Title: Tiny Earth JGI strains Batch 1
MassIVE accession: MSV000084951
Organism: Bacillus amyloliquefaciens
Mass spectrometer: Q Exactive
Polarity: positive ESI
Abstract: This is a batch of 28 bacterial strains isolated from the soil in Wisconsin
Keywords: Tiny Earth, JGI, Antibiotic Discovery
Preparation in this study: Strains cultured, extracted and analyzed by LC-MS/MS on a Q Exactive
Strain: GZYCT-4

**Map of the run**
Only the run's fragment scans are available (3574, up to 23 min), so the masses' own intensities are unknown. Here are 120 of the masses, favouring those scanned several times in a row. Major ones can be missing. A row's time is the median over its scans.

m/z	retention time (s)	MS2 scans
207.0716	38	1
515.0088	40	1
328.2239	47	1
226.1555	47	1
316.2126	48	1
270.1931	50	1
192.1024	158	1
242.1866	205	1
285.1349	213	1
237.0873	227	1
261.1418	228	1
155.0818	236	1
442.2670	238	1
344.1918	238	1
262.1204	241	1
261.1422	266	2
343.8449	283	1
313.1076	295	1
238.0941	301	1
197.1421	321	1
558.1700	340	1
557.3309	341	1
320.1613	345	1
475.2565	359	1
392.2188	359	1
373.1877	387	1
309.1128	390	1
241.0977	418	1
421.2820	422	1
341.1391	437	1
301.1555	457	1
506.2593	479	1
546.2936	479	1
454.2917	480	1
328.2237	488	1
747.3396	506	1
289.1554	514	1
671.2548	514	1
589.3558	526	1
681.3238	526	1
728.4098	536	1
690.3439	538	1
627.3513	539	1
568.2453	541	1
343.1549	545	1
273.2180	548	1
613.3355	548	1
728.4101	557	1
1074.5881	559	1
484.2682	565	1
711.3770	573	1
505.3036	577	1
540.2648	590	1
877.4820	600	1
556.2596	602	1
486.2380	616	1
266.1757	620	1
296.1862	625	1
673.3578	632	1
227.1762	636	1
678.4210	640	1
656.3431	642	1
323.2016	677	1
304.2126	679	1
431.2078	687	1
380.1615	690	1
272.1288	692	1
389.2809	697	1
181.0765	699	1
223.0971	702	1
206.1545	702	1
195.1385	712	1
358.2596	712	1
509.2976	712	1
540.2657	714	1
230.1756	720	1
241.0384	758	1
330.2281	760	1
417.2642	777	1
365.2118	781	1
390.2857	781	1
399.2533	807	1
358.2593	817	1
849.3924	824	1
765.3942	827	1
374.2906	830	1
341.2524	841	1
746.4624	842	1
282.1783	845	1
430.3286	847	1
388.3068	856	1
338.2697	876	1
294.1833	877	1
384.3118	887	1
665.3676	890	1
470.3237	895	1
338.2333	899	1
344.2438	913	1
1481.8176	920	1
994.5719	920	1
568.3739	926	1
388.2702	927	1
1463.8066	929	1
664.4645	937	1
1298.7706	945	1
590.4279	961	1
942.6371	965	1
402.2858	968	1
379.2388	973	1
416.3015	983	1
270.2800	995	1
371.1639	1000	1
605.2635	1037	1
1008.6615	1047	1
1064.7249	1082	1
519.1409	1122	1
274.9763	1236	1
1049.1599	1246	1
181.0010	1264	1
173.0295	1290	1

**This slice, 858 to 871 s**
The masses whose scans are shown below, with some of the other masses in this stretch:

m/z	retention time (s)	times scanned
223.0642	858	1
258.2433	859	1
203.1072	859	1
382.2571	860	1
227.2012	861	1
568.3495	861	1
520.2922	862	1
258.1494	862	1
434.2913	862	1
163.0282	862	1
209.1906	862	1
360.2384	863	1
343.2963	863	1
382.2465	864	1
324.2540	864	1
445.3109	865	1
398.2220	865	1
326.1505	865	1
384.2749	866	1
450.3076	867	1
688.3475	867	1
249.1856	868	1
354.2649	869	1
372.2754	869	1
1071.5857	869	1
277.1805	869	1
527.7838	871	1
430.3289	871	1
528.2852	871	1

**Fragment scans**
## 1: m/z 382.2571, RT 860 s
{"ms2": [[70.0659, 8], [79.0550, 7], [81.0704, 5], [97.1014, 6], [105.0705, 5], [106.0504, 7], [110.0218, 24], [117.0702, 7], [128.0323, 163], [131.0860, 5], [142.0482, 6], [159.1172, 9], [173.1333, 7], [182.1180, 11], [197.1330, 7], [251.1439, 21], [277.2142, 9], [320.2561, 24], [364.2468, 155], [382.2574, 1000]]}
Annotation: Best ion formula, uncertain: C19H37NNaO5+.
Fragment ions: 70.0659 C4H8N+; 79.0550 C6H7+; 106.0504 C3H8NO3+; 110.0218 C3H5NNaO2+; 117.0702 C9H9+; 128.0323 C3H7NNaO3+; 159.1172 C12H15+; 173.1333 C13H17+; 182.1180 C10H16NO2+; 197.1330 C15H17+; 277.2142 C16H30NaO2+; 364.2468 C19H35NNaO4+; 382.2574 C19H37NNaO5+ (precursor)

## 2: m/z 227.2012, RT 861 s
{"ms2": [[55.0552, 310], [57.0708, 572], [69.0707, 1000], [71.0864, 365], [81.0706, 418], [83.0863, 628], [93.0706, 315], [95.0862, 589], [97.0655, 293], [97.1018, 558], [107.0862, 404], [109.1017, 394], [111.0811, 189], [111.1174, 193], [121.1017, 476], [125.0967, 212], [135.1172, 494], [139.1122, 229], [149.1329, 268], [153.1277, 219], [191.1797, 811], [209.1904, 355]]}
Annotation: Ion formula C14H27O2+; adduct and structure open.
Fragment ions: 55.0552 C4H7+; 57.0708 C4H9+; 69.0707 C5H9+; 71.0864 C5H11+; 81.0706 C6H9+; 83.0863 C6H11+; 93.0706 C7H9+; 95.0862 C7H11+; 97.0655 C6H9O+; 97.1018 C7H13+; 107.0862 C8H11+; 109.1017 C8H13+; 111.0811 C7H11O+; 111.1174 C8H15+; 121.1017 C9H13+; 125.0967 C8H13O+; 139.1122 C9H15O+; 149.1329 C11H17+; 153.1277 C10H17O+; 191.1797 C14H23+; 209.1904 C14H25O+

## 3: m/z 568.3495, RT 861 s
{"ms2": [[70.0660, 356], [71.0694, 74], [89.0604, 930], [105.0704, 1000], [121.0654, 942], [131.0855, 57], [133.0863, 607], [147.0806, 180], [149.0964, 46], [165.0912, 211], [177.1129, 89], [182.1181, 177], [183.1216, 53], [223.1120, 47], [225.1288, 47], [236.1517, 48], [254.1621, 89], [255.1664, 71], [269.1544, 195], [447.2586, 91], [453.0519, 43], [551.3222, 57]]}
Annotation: Ion formula C30H50NO9+; adduct and structure open.
Fragment ions: 89.0604 C4H9O2+; 105.0704 C8H9+; 121.0654 C8H9O+; 131.0855 C10H11+; 133.0863 C6H13O3+; 147.0806 C10H11O+; 149.0964 C10H13O+; 165.0912 C10H13O2+; 177.1129 C8H17O4+; 182.1181 C10H16NO2+; 223.1120 C16H15O+; 225.1288 C16H17O+; 269.1544 C18H21O2+; 551.3222 C30H47O9+

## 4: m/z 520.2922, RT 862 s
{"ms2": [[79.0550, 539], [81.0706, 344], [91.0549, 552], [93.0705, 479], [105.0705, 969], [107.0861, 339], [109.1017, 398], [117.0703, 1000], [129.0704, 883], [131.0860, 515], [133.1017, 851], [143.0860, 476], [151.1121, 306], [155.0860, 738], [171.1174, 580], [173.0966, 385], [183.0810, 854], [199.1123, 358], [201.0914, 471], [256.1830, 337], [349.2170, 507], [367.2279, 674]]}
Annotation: Ion C28H42NO8+, likely [M+NH4]+ of C28H38O8; structure open.
Fragment ions: 79.0550 C6H7+; 81.0706 C6H9+; 91.0549 C7H7+; 93.0705 C7H9+; 105.0705 C8H9+; 107.0861 C8H11+; 109.1017 C8H13+; 117.0703 C9H9+; 129.0704 C10H9+; 131.0860 C10H11+; 133.1017 C10H13+; 143.0860 C11H11+; 151.1121 C10H15O+; 155.0860 C12H11+; 171.1174 C13H15+; 173.0966 C12H13O+; 183.0810 C13H11O+; 199.1123 C14H15O+; 201.0914 C13H13O2+; 256.1830 C18H24O+•; 367.2279 C24H31O3+
Chance of each structure for C28H38O8 [M+NH4]+: 7-O-succinyl macrolactin A, CC1CCCC=CC=CC(O)CC(O)CC=CC=CC(OC(=O)CCC(=O)O)CC=CC=CC(=O)O1 41%; other 59%

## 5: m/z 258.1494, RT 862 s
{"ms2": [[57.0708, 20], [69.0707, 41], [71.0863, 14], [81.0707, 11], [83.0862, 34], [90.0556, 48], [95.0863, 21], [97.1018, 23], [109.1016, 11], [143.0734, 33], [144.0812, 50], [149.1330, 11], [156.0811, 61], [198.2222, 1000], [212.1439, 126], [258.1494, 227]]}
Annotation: Ion C16H20NO2+, likely [M+H]+ of C16H19NO2; structure open. Much of the strong signal is not assigned to this ion.

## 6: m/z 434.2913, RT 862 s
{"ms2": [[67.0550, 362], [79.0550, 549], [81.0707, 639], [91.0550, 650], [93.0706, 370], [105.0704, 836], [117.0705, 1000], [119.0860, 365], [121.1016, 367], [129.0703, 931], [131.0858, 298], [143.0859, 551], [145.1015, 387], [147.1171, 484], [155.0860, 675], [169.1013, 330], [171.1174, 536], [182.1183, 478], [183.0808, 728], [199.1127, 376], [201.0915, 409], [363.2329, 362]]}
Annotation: Ion formula C25H40NO5+; adduct and structure open.
Fragment ions: 67.0550 C5H7+; 79.0550 C6H7+; 81.0707 C6H9+; 91.0550 C7H7+; 93.0706 C7H9+; 105.0704 C8H9+; 117.0705 C9H9+; 119.0860 C9H11+; 121.1016 C9H13+; 129.0703 C10H9+; 131.0858 C10H11+; 143.0859 C11H11+; 145.1015 C11H13+; 147.1171 C11H15+; 155.0860 C12H11+; 169.1013 C13H13+; 171.1174 C13H15+; 182.1183 C10H16NO2+; 183.0808 C13H11O+; 199.1127 C14H15O+; 201.0915 C13H13O2+; 363.2329 C25H31O2+

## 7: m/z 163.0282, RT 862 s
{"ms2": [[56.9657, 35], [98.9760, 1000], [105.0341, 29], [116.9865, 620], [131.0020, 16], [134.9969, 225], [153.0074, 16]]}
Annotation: Likely inorganic or metal-containing ion.

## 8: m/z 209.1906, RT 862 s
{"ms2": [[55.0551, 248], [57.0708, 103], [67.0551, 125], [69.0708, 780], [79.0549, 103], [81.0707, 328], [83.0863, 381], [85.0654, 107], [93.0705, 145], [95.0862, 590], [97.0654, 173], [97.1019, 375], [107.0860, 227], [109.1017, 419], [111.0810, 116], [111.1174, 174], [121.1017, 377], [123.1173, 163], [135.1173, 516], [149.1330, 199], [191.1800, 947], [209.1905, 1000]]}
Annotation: Ion formula C14H25O+; adduct and structure open.
Fragment ions: 55.0551 C4H7+; 57.0708 C4H9+; 67.0551 C5H7+; 69.0708 C5H9+; 79.0549 C6H7+; 81.0707 C6H9+; 83.0863 C6H11+; 85.0654 C5H9O+; 93.0705 C7H9+; 95.0862 C7H11+; 97.0654 C6H9O+; 97.1019 C7H13+; 107.0860 C8H11+; 109.1017 C8H13+; 111.0810 C7H11O+; 111.1174 C8H15+; 121.1017 C9H13+; 123.1173 C9H15+; 135.1173 C10H15+; 149.1330 C11H17+; 191.1800 C14H23+; 209.1905 C14H25O+ (precursor)

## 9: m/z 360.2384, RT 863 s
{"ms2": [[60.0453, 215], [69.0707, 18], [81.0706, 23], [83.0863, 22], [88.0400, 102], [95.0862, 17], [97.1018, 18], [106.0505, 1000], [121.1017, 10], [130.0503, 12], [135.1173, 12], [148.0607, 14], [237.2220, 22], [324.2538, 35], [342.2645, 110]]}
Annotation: Ion C18H34NO6+, likely [M+H]+ of C18H33NO6; structure open.
Fragment ions: 60.0453 C2H6NO+; 88.0400 C3H6NO2+; 106.0505 C3H8NO3+
Chance of each structure for C18H33NO6 [M+H]+: O=C(O)CCCCCCCCCCCCCC(=O)NC(CO)C(=O)O (in silico) 19%; other 81%

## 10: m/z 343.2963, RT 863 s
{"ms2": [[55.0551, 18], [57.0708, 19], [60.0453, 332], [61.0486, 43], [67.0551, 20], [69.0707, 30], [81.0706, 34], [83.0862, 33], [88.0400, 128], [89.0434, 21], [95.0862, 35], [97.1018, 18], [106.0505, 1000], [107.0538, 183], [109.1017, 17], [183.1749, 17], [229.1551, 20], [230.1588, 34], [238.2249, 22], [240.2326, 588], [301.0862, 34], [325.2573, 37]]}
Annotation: Ion formula C19H39N2O3+; adduct and structure open.
Fragment ions: 60.0453 C2H6NO+; 88.0400 C3H6NO2+; 106.0505 C3H8NO3+; 240.2326 C15H30NO+

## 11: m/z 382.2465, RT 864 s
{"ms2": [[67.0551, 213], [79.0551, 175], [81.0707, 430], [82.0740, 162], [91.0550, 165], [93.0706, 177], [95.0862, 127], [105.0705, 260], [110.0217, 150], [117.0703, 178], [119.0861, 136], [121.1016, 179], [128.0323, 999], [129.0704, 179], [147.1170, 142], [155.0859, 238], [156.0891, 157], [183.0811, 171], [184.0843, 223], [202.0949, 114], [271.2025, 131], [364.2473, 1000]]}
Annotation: Ion formula C25H33O3+; adduct and structure open. The selected precursor is its M+1 isotope peak.

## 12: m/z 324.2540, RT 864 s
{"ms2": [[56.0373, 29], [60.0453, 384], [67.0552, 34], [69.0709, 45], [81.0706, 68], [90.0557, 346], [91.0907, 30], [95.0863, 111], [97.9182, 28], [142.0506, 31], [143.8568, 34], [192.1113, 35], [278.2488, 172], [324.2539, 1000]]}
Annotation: Ion formula C19H34NO3+; adduct and structure open.
Fragment ions: 60.0453 C2H6NO+; 67.0552 C5H7+; 69.0709 C5H9+; 81.0706 C6H9+; 90.0557 C3H8NO2+; 95.0863 C7H11+; 142.0506 C6H8NO3+; 278.2488 C18H32NO+; 324.2539 C19H34NO3+ (precursor)

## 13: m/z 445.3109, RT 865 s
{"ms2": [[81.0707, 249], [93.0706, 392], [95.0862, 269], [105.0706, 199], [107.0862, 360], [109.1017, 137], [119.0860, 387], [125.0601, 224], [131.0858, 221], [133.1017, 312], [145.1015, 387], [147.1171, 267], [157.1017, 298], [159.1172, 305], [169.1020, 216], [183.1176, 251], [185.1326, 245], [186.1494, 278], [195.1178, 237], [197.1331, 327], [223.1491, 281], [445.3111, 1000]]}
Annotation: Best ion formula, uncertain: C31H41O2+.
Fragment ions: 81.0707 C6H9+; 93.0706 C7H9+; 95.0862 C7H11+; 105.0706 C8H9+; 107.0862 C8H11+; 109.1017 C8H13+; 119.0860 C9H11+; 125.0601 C7H9O2+; 131.0858 C10H11+; 133.1017 C10H13+; 145.1015 C11H13+; 147.1171 C11H15+; 157.1017 C12H13+; 159.1172 C12H15+; 169.1020 C13H13+; 183.1176 C14H15+; 185.1326 C14H17+; 195.1178 C15H15+; 197.1331 C15H17+; 223.1491 C17H19+; 445.3111 C31H41O2+ (precursor)

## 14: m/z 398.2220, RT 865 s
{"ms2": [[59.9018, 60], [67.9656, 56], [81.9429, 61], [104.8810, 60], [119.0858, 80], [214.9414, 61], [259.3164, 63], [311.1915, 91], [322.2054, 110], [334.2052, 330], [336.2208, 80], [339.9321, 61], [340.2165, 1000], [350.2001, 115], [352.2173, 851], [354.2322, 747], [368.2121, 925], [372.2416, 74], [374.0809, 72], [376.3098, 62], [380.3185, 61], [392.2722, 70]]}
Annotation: Formula candidates: C17H36NO7S+, score 0.49. Losses from the precursor: CH2O to 368.2121, CO2 to 354.2322, CH2O2 to 352.2173, CH2O2 + H2O to 334.2052. Low-mass fragments fit 119.0858 C9H11+.

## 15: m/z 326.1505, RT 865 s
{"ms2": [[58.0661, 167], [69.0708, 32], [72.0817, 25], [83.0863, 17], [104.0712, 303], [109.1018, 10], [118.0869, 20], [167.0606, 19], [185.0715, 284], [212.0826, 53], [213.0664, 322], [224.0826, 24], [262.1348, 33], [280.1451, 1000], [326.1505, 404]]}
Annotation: Ion C18H20N3O3+, likely [M+H]+ of C18H19N3O3; structure open.
Fragment ions: 58.0661 C3H8N+; 104.0712 C4H10NO2+; 185.0715 C11H9N2O+; 212.0826 C12H10N3O+; 213.0664 C12H9N2O2+; 280.1451 C17H18N3O+; 326.1505 C18H20N3O3+ (precursor)
Chance of each structure for C18H19N3O3 [M+H]+: CCC(C)C(NC(=O)c1cc2c(cn1)[nH]c1ccccc12)C(=O)O 5%; CC(C)CC(NC(=O)c1nccc2c1[nH]c1ccccc12)C(=O)O (in silico) 4%; CC(C)CC(NC(=O)c1cc2c(cn1)[nH]c1ccccc12)C(=O)O 3%; other 88%

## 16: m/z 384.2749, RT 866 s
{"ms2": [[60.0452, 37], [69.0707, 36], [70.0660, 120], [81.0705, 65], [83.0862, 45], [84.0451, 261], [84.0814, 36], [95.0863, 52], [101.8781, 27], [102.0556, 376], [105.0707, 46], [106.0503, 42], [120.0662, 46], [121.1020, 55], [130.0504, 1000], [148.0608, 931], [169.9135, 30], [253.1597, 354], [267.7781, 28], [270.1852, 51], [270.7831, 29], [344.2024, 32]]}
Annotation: Likely the lipid FA 16:1 amide of glutamic acid (C21H37NO5, [M+H]+).
Fragment ions: 70.0660 C4H8N+; 81.0705 C6H9+; 83.0862 C6H11+; 84.0451 C4H6NO+; 95.0863 C7H11+; 102.0556 C4H8NO2+; 105.0707 C8H9+; 106.0503 C3H8NO3+; 120.0662 C4H10NO3+; 121.1020 C9H13+; 130.0504 C5H8NO3+; 148.0608 C5H10NO4+; 253.1597 C18H21O+

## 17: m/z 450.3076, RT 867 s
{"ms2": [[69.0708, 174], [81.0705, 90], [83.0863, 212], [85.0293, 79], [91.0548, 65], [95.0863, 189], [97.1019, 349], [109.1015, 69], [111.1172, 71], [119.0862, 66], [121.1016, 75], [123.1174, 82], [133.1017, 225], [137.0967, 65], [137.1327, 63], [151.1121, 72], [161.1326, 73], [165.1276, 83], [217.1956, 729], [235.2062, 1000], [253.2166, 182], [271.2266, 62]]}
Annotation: Ion C22H44NO8+, likely [M+NH4]+ of C22H40O8; structure open.
Fragment ions: 69.0708 C5H9+; 81.0705 C6H9+; 83.0863 C6H11+; 85.0293 C4H5O2+; 91.0548 C7H7+; 95.0863 C7H11+; 97.1019 C7H13+; 109.1015 C8H13+; 111.1172 C8H15+; 119.0862 C9H11+; 121.1016 C9H13+; 123.1174 C9H15+; 133.1017 C10H13+; 137.0967 C9H13O+; 137.1327 C10H17+; 151.1121 C10H15O+; 161.1326 C12H17+; 165.1276 C11H17O+; 217.1956 C16H25+; 235.2062 C16H27O+; 253.2166 C16H29O2+

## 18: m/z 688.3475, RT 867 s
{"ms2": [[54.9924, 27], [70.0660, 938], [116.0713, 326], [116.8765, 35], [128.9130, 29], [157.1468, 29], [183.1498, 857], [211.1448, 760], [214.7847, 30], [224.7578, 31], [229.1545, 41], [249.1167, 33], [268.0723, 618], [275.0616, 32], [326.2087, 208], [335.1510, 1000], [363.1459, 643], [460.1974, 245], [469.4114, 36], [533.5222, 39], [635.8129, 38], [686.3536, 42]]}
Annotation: Best ion formula, uncertain: C36H46N7O7+.
Fragment ions: 70.0660 C4H8N+; 116.0713 C5H10NO2+; 183.1498 C10H19N2O+; 211.1448 C11H19N2O2+; 268.0723 C14H10N3O3+; 326.2087 C16H28N3O4+; 460.1974 C22H28N4O7+•

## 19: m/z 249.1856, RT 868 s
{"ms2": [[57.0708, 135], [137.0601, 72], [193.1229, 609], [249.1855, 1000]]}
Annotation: [M+H]+ of C16H24O2, probably 3',5'-Bis(tert-butyl)-4'-hydroxyacetophenone, CC(=O)c1cc(C(C)(C)C)c(O)c(C(C)(C)C)c1.
Fragment ions: 57.0708 C4H9+ (*C(C)(C)C); 137.0601 C8H9O2+; 193.1229 C12H17O2+ (*c1cc(C(C)=O)cc(C(C)(C)C)c1O); 249.1855 C16H25O2+ (precursor)
Chance of each structure for C16H24O2 [M+H]+: 3',5'-Bis(tert-butyl)-4'-hydroxyacetophenone, CC(=O)c1cc(C(C)(C)C)c(O)c(C(C)(C)C)c1 76%; 1-(3,5-ditert-butyl-2-hydroxyphenyl)ethanone, CC(=O)c1cc(C(C)(C)C)cc(C(C)(C)C)c1O 3%; 7-tert-butyl-2,2,8-trimethyl-3,4-dihydrochromen-6-ol, Cc1c2c(cc(O)c1C(C)(C)C)CCC(C)(C)O2 3%; other 18%

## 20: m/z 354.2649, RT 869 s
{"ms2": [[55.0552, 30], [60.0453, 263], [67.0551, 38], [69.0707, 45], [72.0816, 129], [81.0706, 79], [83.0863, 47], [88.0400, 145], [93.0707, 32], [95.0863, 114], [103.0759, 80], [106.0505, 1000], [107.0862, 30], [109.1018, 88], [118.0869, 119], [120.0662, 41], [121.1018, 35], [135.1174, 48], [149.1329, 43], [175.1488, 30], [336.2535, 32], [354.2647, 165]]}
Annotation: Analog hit: FA 15:1 amide of serine | [M+H]+ | delta +26.0157 | +C2H2. Likely C20H35NO4, observed as [M+H]+. Reads as C2H2 more (two carbons and a double bond). The formula is firmer than the structure.
Fragment ions: 55.0552 C4H7+; 60.0453 C2H6NO+; 67.0551 C5H7+; 69.0707 C5H9+; 81.0706 C6H9+; 83.0863 C6H11+; 88.0400 C3H6NO2+; 93.0707 C7H9+; 95.0863 C7H11+; 106.0505 C3H8NO3+; 107.0862 C8H11+; 109.1018 C8H13+; 121.1018 C9H13+; 135.1174 C10H15+; 149.1329 C11H17+; 175.1488 C13H19+; 354.2647 C20H36NO4+ (precursor)

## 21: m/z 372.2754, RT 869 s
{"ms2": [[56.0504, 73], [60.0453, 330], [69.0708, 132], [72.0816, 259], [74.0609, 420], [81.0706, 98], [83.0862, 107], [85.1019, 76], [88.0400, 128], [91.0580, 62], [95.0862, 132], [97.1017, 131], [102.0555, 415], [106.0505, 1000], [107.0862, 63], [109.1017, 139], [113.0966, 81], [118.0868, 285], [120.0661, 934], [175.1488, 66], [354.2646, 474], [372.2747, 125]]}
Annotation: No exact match. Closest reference: FA 14:1 amide of threonine ([M+H]+ 328.2482), shifted by +44.0262 (+C2H4O). Ion C20H38NO5+, neutral C20H37NO5. The link is tentative.
Fragment ions: 56.0504 C3H6N+; 60.0453 C2H6NO+; 69.0708 C5H9+; 74.0609 C3H8NO+; 81.0706 C6H9+; 83.0862 C6H11+; 88.0400 C3H6NO2+; 95.0862 C7H11+; 97.1017 C7H13+; 102.0555 C4H8NO2+; 106.0505 C3H8NO3+; 107.0862 C8H11+; 109.1017 C8H13+; 113.0966 C7H13O+; 118.0868 C5H12NO2+; 120.0661 C4H10NO3+; 354.2646 C20H36NO4+; 372.2747 C20H38NO5+ (precursor)

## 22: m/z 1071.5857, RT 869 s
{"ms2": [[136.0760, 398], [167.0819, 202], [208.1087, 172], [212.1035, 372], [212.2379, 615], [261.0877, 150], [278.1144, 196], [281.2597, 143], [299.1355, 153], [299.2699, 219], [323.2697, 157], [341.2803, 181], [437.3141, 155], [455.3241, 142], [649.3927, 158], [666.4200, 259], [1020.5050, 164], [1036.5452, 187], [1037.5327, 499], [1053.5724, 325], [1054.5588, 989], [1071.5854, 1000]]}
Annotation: Ion C50H79N12O14+, likely [M+H]+ of C50H78N12O14; structure open.
Fragment ions: 136.0760 C8H10NO+; 167.0819 C8H11N2O2+; 208.1087 C10H14N3O2+; 212.1035 C9H14N3O3+; 212.2379 C14H30N+; 261.0877 C13H13N2O4+; 278.1144 C13H16N3O4+; 281.2597 C17H33N2O+; 299.2699 C17H35N2O2+; 323.2697 C19H35N2O2+; 1054.5588 C50H76N11O14+; 1071.5854 C50H79N12O14+ (precursor)
Chance of each structure for C50H78N12O14 [M+H]+: Iturin A6, CC(C)CCCCCCCCCCC1CC(O)=NC(CC(N)=O)C(O)=NC(Cc2ccc(O)cc2)C(O)=NC(CC(N)=O)C(O)=NC(CCC(N)=O)C(=O)N2CCCC2C(O)=NC(CC(N)=O)C(O)=NC(CO)C(O)=N1 12%; CCC(C)CCCCCCCCCC1CC(=O)NC(CC(N)=O)C(=O)NC(Cc2ccc(O)cc2)C(=O)NC(CC(N)=O)C(=O)NC(CCC(N)=O)C(=O)N2CCCC2C(=O)NC(CO)C(=O)NC(CC(N)=O)C(=O)N1 3%; other 85%

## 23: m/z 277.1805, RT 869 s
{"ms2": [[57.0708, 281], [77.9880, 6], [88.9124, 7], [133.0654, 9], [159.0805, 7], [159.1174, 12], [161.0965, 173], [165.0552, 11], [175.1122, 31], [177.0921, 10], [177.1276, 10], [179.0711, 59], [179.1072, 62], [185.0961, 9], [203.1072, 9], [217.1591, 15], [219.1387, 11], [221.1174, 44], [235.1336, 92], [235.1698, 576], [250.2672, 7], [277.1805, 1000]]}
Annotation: Ion C17H25O3+, likely [M+H]+ of C17H24O3; structure open.
Fragment ions: 57.0708 C4H9+; 161.0965 C11H13O+; 175.1122 C12H15O+; 179.0711 C10H11O3+; 179.1072 C11H15O2+; 221.1174 C13H17O3+; 235.1336 C14H19O3+; 235.1698 C15H23O2+; 277.1805 C17H25O3+ (precursor)
Chance of each structure for C17H24O3 [M+H]+: (2,6-ditert-butyl-4-formylphenyl) acetate, CC(=O)Oc1c(C(C)(C)C)cc(C=O)cc1C(C)(C)C 33%; (2,4-ditert-butyl-6-formylphenyl) acetate, CC(=O)Oc1c(C=O)cc(C(C)(C)C)cc1C(C)(C)C 5%; (3,6-ditert-butyl-2-formylphenyl) acetate, CC(=O)Oc1c(C(C)(C)C)ccc(C(C)(C)C)c1C=O 3%; CC(=O)OC=C1C=C(C(C)(C)C)C(=O)C(C(C)(C)C)=C1 3%; other 56%

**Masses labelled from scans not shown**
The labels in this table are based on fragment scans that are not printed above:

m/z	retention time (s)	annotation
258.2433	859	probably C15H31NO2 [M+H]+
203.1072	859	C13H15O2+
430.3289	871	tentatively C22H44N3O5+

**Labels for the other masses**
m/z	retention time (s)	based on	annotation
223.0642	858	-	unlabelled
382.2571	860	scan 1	tentatively C19H37NNaO5+
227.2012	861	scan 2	C14H27O2+
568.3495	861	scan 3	C30H50NO9+
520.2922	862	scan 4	probably C28H38O8 [M+NH4]+
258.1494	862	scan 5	probably C16H19NO2 [M+H]+ (the spectrum may be mixed)
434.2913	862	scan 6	C25H40NO5+
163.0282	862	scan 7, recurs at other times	probably an inorganic or metal-containing ion (perhaps background, or a peak's tail)
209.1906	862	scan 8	C14H25O+
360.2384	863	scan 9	probably C18H33NO6 [M+H]+
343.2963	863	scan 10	C19H39N2O3+
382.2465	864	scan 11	perhaps an isotope peak of C25H33O3+
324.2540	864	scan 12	C19H34NO3+
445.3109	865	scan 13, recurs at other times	tentatively C31H41O2+ (perhaps background, or a peak's tail)
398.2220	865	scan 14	unlabelled
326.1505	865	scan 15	probably C18H19N3O3 [M+H]+
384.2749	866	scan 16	likely FA 16:1 amide of glutamic acid, C21H37NO5 [M+H]+
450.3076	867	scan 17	probably C22H40O8 [M+NH4]+
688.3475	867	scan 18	tentatively C36H46N7O7+
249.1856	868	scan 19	likely 3',5'-Bis(tert-butyl)-4'-hydroxyacetophenone, C16H24O2 [M+H]+, usually a lab contaminant
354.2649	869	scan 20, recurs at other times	probably C20H35NO4 [M+H]+ (perhaps background, or a peak's tail)
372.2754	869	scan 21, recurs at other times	probably C20H37NO5 [M+H]+ (perhaps background, or a peak's tail)
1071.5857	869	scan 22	probably C50H78N12O14 [M+H]+
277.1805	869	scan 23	probably C17H24O3 [M+H]+
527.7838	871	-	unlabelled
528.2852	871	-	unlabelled